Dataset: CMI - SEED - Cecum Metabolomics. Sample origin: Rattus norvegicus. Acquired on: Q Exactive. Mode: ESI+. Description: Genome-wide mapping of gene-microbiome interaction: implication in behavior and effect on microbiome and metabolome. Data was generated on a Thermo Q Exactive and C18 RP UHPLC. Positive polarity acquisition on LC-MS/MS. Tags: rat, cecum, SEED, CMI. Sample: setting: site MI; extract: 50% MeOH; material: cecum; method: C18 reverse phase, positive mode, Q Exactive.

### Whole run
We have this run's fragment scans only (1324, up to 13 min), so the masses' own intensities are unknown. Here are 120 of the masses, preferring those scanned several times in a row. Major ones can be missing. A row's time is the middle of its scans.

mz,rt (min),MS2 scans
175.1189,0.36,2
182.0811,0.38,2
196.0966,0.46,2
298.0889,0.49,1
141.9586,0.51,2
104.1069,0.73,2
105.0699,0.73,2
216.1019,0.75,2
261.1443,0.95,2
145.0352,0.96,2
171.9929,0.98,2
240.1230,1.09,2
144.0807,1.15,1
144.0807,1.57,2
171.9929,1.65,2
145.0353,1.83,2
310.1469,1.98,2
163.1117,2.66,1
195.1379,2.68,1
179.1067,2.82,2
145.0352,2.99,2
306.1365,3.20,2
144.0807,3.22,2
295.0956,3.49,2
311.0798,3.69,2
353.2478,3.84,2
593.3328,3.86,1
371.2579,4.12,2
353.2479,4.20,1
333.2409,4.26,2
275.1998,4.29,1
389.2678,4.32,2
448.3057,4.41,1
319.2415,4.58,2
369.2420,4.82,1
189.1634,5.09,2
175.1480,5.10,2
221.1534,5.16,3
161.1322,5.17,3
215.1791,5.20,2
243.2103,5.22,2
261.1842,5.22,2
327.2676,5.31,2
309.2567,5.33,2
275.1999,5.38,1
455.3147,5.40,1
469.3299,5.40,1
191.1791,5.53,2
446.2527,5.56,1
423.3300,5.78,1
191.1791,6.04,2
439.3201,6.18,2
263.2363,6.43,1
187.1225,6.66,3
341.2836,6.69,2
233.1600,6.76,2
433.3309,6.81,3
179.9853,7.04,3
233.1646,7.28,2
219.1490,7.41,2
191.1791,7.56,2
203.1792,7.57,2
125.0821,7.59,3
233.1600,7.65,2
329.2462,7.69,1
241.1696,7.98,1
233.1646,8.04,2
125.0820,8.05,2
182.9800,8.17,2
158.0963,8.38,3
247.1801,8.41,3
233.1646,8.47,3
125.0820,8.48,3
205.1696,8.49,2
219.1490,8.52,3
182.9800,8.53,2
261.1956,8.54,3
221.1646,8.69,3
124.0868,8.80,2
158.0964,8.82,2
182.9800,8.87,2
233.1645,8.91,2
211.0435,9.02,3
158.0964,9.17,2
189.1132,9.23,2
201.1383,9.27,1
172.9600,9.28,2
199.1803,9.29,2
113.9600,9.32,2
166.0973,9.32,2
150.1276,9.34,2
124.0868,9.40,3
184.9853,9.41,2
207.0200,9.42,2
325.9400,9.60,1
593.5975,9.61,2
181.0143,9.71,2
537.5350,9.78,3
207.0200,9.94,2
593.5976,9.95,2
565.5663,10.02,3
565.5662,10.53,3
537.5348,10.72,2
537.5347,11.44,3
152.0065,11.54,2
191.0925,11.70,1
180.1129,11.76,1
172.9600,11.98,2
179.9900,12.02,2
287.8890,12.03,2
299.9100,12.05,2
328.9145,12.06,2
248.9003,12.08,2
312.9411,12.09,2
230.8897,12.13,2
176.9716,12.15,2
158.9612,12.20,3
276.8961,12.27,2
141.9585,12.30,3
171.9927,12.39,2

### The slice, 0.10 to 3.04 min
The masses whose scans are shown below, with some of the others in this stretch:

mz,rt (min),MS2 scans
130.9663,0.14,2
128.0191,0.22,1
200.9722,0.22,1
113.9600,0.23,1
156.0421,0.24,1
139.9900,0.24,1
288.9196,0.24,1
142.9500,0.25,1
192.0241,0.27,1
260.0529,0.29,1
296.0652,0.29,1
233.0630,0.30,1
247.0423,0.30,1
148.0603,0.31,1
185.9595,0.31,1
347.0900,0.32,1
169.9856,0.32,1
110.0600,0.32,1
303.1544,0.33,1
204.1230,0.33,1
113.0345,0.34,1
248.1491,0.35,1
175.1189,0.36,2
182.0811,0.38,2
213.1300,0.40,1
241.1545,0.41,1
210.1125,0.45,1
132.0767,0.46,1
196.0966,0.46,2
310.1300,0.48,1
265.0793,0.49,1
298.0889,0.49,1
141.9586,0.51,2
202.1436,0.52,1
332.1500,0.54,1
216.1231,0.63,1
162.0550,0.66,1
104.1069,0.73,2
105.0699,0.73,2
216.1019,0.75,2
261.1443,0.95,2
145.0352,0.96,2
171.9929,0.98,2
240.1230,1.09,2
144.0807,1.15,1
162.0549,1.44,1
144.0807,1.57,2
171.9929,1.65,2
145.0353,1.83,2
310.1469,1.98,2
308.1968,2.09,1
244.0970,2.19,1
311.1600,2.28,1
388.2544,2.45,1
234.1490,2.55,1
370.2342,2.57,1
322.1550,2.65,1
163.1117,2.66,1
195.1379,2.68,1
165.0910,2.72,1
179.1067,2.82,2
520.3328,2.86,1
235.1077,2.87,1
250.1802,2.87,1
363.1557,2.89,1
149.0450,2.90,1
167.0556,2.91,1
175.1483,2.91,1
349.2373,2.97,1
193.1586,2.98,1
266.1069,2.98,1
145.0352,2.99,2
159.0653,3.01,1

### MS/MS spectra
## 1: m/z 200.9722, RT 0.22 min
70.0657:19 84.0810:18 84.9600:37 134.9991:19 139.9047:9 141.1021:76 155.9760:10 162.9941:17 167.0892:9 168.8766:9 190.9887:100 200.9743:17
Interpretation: Tentative composition C7H2N2NaO2S+. This ion alone may not settle the call. Some main peaks are unassigned, so the spectrum may be mixed.

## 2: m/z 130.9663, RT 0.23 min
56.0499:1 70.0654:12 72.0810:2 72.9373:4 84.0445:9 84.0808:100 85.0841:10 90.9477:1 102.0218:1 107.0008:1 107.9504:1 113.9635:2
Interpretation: Likely iron adduct ion: FeC2H5NO2+. This scan alone may not settle the call.

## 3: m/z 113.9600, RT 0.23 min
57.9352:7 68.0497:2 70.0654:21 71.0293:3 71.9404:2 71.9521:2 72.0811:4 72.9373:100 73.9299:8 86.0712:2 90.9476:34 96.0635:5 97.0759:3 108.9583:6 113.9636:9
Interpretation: Likely inorganic or metal-containing ion.

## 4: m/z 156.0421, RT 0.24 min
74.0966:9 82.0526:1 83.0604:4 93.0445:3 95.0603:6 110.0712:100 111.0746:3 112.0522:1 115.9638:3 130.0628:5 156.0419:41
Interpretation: Likely inorganic or metal-containing ion. This scan alone may not settle the call.

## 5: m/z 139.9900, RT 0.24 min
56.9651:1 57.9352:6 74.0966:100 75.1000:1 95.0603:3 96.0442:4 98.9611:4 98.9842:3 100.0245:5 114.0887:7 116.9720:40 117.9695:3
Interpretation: Likely inorganic or metal-containing ion.

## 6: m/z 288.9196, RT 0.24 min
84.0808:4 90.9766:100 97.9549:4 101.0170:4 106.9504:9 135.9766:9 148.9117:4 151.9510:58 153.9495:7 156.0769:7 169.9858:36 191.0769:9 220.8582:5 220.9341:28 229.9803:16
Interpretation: Likely inorganic or metal-containing ion.

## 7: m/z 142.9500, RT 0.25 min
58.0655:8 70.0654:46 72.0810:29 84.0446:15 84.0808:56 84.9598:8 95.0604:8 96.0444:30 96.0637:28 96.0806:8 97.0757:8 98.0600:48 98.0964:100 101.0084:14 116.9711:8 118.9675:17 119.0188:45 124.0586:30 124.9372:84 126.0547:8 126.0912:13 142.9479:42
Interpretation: Unknown.

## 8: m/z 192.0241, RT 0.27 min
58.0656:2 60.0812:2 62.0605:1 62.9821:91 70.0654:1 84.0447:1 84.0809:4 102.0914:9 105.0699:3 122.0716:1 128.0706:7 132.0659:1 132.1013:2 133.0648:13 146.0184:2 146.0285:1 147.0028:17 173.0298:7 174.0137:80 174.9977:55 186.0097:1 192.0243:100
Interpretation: Losses from the precursor: NH3 to 174.9977, H2O to 174.0137, CH3NO to 147.0028, C5H7NO3 to 62.9821.

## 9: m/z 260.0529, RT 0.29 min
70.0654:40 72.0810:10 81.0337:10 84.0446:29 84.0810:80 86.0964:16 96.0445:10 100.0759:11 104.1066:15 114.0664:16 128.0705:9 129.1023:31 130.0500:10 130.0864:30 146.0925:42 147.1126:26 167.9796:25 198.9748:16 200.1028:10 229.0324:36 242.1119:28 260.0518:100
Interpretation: Tentative composition C11H11NNaO5+. This ion alone may not settle the call.

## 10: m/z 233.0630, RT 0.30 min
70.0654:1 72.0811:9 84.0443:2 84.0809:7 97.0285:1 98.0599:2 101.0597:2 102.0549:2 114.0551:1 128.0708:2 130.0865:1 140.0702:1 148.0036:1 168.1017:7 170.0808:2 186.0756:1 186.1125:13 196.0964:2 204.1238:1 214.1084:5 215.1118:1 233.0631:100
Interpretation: By mass alone: 140.0702 C7H10NO2+, 128.0708 C6H10NO2+, 114.0551 C5H8NO2+, 102.0549 C4H8NO2+, 101.0597 C5H9O2+, 98.0599 C5H8NO+, 97.0285 C5H5O2+, 84.0443 C4H6NO+, 70.0654 C4H8N+.

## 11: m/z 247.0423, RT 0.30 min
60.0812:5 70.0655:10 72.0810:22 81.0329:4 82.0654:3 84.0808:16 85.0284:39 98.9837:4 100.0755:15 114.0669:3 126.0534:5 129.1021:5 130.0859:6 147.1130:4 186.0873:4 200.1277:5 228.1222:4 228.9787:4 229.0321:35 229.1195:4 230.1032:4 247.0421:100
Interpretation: Tentative composition C8H8N4NaO4+. This ion alone may not settle the call.

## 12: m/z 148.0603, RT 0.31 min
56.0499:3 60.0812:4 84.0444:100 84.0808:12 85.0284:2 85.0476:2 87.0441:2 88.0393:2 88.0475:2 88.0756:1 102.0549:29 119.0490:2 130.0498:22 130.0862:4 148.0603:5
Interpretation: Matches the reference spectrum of glutamic acid. Formula C5H9NO4, ion [M+H]+, structure NC(CCC(=O)O)C(=O)O.
Peak formulas, by exact mass:
- 148.0603: C5H10NO4+ (precursor)
- 130.0498: C5H8NO3+ loss of H2O
- 102.0549: C4H8NO2+ loss of CH2O2
- 85.0284: C4H5O2+ loss of CH5NO2
- 84.0444: C4H6NO+ loss of CH2O2 + H2O
- 56.0499: C3H6N+ loss of C2H4O4

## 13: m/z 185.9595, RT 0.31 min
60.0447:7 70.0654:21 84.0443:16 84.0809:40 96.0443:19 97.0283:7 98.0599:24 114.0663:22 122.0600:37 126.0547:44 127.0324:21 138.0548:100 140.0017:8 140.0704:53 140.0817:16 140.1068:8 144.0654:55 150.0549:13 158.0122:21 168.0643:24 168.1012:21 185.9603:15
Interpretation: Unassigned.

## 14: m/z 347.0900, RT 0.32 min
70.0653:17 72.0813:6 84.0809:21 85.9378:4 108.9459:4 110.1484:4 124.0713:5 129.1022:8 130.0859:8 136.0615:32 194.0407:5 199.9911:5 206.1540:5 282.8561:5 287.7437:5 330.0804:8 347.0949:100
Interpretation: By mass alone: 136.0615 C5H6N5+, 130.0859 C6H12NO2+, 129.1022 C6H13N2O+, 84.0809 C5H10N+, 72.0813 C4H10N+, 70.0653 C4H8N+. Commonly read as 136.0615 (protonated adenine), 84.0809 (lysine or pipecolate immonium), 70.0653 (proline immonium), though other structures fit.

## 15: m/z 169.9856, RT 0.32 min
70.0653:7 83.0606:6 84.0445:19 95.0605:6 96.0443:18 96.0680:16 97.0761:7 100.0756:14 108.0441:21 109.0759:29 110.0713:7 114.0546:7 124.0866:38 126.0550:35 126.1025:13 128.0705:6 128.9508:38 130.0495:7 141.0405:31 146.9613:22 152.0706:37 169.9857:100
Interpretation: No annotation.

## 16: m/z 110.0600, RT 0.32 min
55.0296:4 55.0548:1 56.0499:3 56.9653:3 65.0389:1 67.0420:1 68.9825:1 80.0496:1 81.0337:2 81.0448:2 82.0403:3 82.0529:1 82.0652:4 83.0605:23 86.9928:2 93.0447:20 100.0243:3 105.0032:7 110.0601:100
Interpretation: Tentative composition C6H8NO+.

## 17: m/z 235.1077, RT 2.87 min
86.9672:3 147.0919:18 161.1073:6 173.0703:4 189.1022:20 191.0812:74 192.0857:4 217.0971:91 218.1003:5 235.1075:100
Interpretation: [M+H]+ of C12H14N2O3; best candidate, uncertain: 4-(2-hydroxyethyl)-6,7-dimethyl-1H-quinoxaline-2,3-dione, Cc1cc2[nH]c(=O)c(=O)n(CCO)c2cc1C.
Ranked candidates for C12H14N2O3 [M+H]+:
- 4-(2-hydroxyethyl)-6,7-dimethyl-1H-quinoxaline-2,3-dione, Cc1cc2[nH]c(=O)c(=O)n(CCO)c2cc1C 0.56
- something else 0.44
Peak formulas, by exact mass:
- 235.1075: C12H15N2O3+ (precursor)
- 217.0971: C12H13N2O2+ loss of H2O
- 191.0812: C10H11N2O2+ loss of C2H4O
- 189.1022: C11H13N2O+ loss of CH2O2
- 173.0703: C10H9N2O+ loss of C2H6O2
- 161.1073: C10H13N2+ loss of C2H2O3
- 147.0919: C9H11N2+ loss of C3H4O3

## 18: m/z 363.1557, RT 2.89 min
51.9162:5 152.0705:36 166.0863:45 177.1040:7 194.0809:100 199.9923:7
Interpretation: Tentative composition C18H23N2O6+.
Peak formulas, by exact mass:
- 194.0809: C10H12NO3+
- 166.0863: C9H12NO2+
- 152.0705: C8H10NO2+

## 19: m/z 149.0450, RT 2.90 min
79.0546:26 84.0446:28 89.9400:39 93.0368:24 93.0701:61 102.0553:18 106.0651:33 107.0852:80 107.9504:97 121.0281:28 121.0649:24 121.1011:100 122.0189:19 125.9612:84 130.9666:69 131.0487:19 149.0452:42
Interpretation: Tentative composition C6H5N4O+. This ion alone may not settle the call.

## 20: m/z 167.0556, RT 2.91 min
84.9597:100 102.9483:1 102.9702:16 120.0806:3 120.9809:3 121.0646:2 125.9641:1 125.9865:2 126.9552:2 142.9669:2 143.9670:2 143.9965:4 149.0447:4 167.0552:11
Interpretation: Ion C6H7N4O2+, likely [M+H]+ of C6H6N4O2; structure open. Some main peaks are unassigned, so the spectrum may be mixed.

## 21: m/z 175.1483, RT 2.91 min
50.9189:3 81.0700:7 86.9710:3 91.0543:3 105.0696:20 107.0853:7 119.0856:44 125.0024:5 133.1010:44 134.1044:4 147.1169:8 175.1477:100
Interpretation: Ion formula C13H19+; adduct and structure open.
Ranked candidates for C13H20O [M+H-H2O]+:
- 2,5,5-trimethyl-1,3,6,7-tetrahydronaphthalen-2-ol, CC1(O)CC=C2C(=CCCC2(C)C)C1 0.12
- CC1=CC2=CC(O)CC(C)(C)C2CC1 (in silico) 0.03
- something else 0.85
Peak formulas, by exact mass:
- 175.1477: C13H19+ (precursor)
- 147.1169: C11H15+ loss of C2H4
- 133.1010: C10H13+ loss of C3H6
- 119.0856: C9H11+ loss of C4H8
- 107.0853: C8H11+ loss of C5H8
- 105.0696: C8H9+ loss of C5H10
- 91.0543: C7H7+ loss of C6H12
- 81.0700: C6H9+ loss of C7H10

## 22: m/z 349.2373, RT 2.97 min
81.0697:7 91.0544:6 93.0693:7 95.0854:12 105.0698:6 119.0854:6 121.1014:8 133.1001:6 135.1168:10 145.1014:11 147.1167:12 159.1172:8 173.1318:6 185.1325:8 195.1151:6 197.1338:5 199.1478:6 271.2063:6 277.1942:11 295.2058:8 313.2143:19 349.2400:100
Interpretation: Losses from the precursor: 3 H2O to 295.2058. By mass alone: 173.1318 C13H17+, 159.1172 C12H15+, 147.1167 C11H15+, 145.1014 C11H13+, 135.1168 C10H15+, 121.1014 C9H13+, 119.0854 C9H11+, 105.0698 C8H9+, 95.0854 C7H11+, 93.0693 C7H9+, 91.0544 C7H7+, 81.0697 C6H9+. Commonly read as 91.0544 (benzyl or tropylium), though other structures fit.

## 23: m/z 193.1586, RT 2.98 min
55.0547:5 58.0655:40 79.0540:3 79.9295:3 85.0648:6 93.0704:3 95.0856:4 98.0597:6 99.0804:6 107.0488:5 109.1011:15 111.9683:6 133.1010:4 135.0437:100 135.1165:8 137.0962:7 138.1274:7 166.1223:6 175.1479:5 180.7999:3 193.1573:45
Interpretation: Ion C13H21O+, likely [M+H]+ of C13H20O; structure open. Some main peaks are unassigned, so the spectrum may be mixed.

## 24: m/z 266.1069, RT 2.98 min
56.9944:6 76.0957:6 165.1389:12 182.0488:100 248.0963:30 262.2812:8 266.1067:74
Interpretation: [M+H]+ of C11H15N5OS, probably CSc1nc(NCC=C(C)CO)c2[nH]cnc2n1. This scan alone may not settle the call.
Ranked candidates for C11H15N5OS [M+H]+:
- CSc1nc(NCC=C(C)CO)c2[nH]cnc2n1 0.74
- something else 0.26
Peak formulas, by exact mass:
- 266.1067: C11H16N5OS+ (precursor)
- 248.0963: C11H14N5S+ loss of H2O
- 182.0488: C6H8N5S+ (piece *Nc1nc(SC)nc2nc[nH]c12)

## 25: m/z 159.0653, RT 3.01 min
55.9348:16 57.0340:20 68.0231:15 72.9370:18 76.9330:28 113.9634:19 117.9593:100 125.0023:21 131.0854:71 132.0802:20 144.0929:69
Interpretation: Likely inorganic or metal-containing ion. This scan alone may not settle the call.

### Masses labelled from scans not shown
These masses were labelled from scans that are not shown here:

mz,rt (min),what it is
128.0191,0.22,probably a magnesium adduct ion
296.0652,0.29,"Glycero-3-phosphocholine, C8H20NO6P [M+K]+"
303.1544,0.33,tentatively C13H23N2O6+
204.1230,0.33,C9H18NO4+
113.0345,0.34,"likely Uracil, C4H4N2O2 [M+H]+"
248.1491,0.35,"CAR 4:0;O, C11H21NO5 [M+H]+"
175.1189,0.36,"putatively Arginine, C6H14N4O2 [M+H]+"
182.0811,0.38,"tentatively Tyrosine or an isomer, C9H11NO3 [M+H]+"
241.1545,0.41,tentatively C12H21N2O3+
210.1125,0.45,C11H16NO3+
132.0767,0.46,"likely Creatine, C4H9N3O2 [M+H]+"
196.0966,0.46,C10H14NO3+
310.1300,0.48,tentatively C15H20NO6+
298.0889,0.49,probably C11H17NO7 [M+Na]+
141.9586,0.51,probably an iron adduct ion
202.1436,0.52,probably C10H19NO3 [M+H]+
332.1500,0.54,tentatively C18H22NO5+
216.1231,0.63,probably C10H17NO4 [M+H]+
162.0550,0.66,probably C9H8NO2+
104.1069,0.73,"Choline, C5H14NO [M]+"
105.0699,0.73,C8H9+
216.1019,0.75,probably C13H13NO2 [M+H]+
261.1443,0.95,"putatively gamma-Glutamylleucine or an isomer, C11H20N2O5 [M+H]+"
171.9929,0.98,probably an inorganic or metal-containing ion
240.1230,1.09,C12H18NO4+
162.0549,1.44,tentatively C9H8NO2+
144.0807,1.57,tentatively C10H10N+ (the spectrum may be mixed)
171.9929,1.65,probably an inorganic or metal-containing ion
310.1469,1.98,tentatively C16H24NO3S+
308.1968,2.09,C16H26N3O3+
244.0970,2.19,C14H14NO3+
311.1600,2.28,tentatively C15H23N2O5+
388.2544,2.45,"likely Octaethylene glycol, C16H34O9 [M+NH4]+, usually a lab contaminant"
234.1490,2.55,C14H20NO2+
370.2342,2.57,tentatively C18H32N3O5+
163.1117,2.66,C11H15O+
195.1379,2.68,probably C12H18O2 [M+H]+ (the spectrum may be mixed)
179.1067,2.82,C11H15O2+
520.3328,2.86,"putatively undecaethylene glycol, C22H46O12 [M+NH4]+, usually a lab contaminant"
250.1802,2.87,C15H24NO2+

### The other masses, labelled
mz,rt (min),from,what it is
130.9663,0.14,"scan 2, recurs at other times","probably an iron adduct ion (perhaps background, or a peak's tail)"
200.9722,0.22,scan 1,tentatively C7H2N2NaO2S+ (the spectrum may be mixed)
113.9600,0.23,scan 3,probably an inorganic or metal-containing ion
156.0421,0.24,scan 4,probably an inorganic or metal-containing ion
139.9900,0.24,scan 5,probably an inorganic or metal-containing ion
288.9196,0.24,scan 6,probably an inorganic or metal-containing ion
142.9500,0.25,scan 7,unassigned
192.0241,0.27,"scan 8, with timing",probably [M+2Na-H]+ of the molecule that gives 148.0603 (putatively glutamic acid)
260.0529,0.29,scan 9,tentatively C11H11NNaO5+
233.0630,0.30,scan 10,unassigned
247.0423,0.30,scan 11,tentatively C8H8N4NaO4+
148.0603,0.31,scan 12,"putatively glutamic acid, C5H9NO4 [M+H]+"
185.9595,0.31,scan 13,unassigned
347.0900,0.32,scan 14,unassigned
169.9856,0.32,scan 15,unassigned
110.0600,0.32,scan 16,tentatively C6H8NO+
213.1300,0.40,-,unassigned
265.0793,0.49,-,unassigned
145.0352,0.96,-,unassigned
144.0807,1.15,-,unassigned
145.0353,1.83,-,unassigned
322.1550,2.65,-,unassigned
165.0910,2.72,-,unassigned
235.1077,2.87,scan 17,"tentatively 4-(2-hydroxyethyl)-6,7-dimethyl-1H-quinoxaline-2,3-dione, C12H14N2O3 [M+H]+"
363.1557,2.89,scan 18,tentatively C18H23N2O6+
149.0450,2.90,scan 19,tentatively C6H5N4O+
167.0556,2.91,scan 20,probably C6H6N4O2 [M+H]+ (the spectrum may be mixed)
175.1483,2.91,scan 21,C13H19+
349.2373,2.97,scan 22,unassigned
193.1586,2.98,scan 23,probably C13H20O [M+H]+ (the spectrum may be mixed)
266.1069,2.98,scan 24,"likely CSc1nc(NCC=C(C)CO)c2[nH]cnc2n1, C11H15N5OS [M+H]+"
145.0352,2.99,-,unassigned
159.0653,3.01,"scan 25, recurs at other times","probably an inorganic or metal-containing ion (perhaps background, or a peak's tail)"

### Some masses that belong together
- At 0.31 min, 2 masses probably come from one molecule, putatively glutamic acid (C5H9NO4): 148.0603 [M+H]+ and 192.0241 [M+2Na-H]+.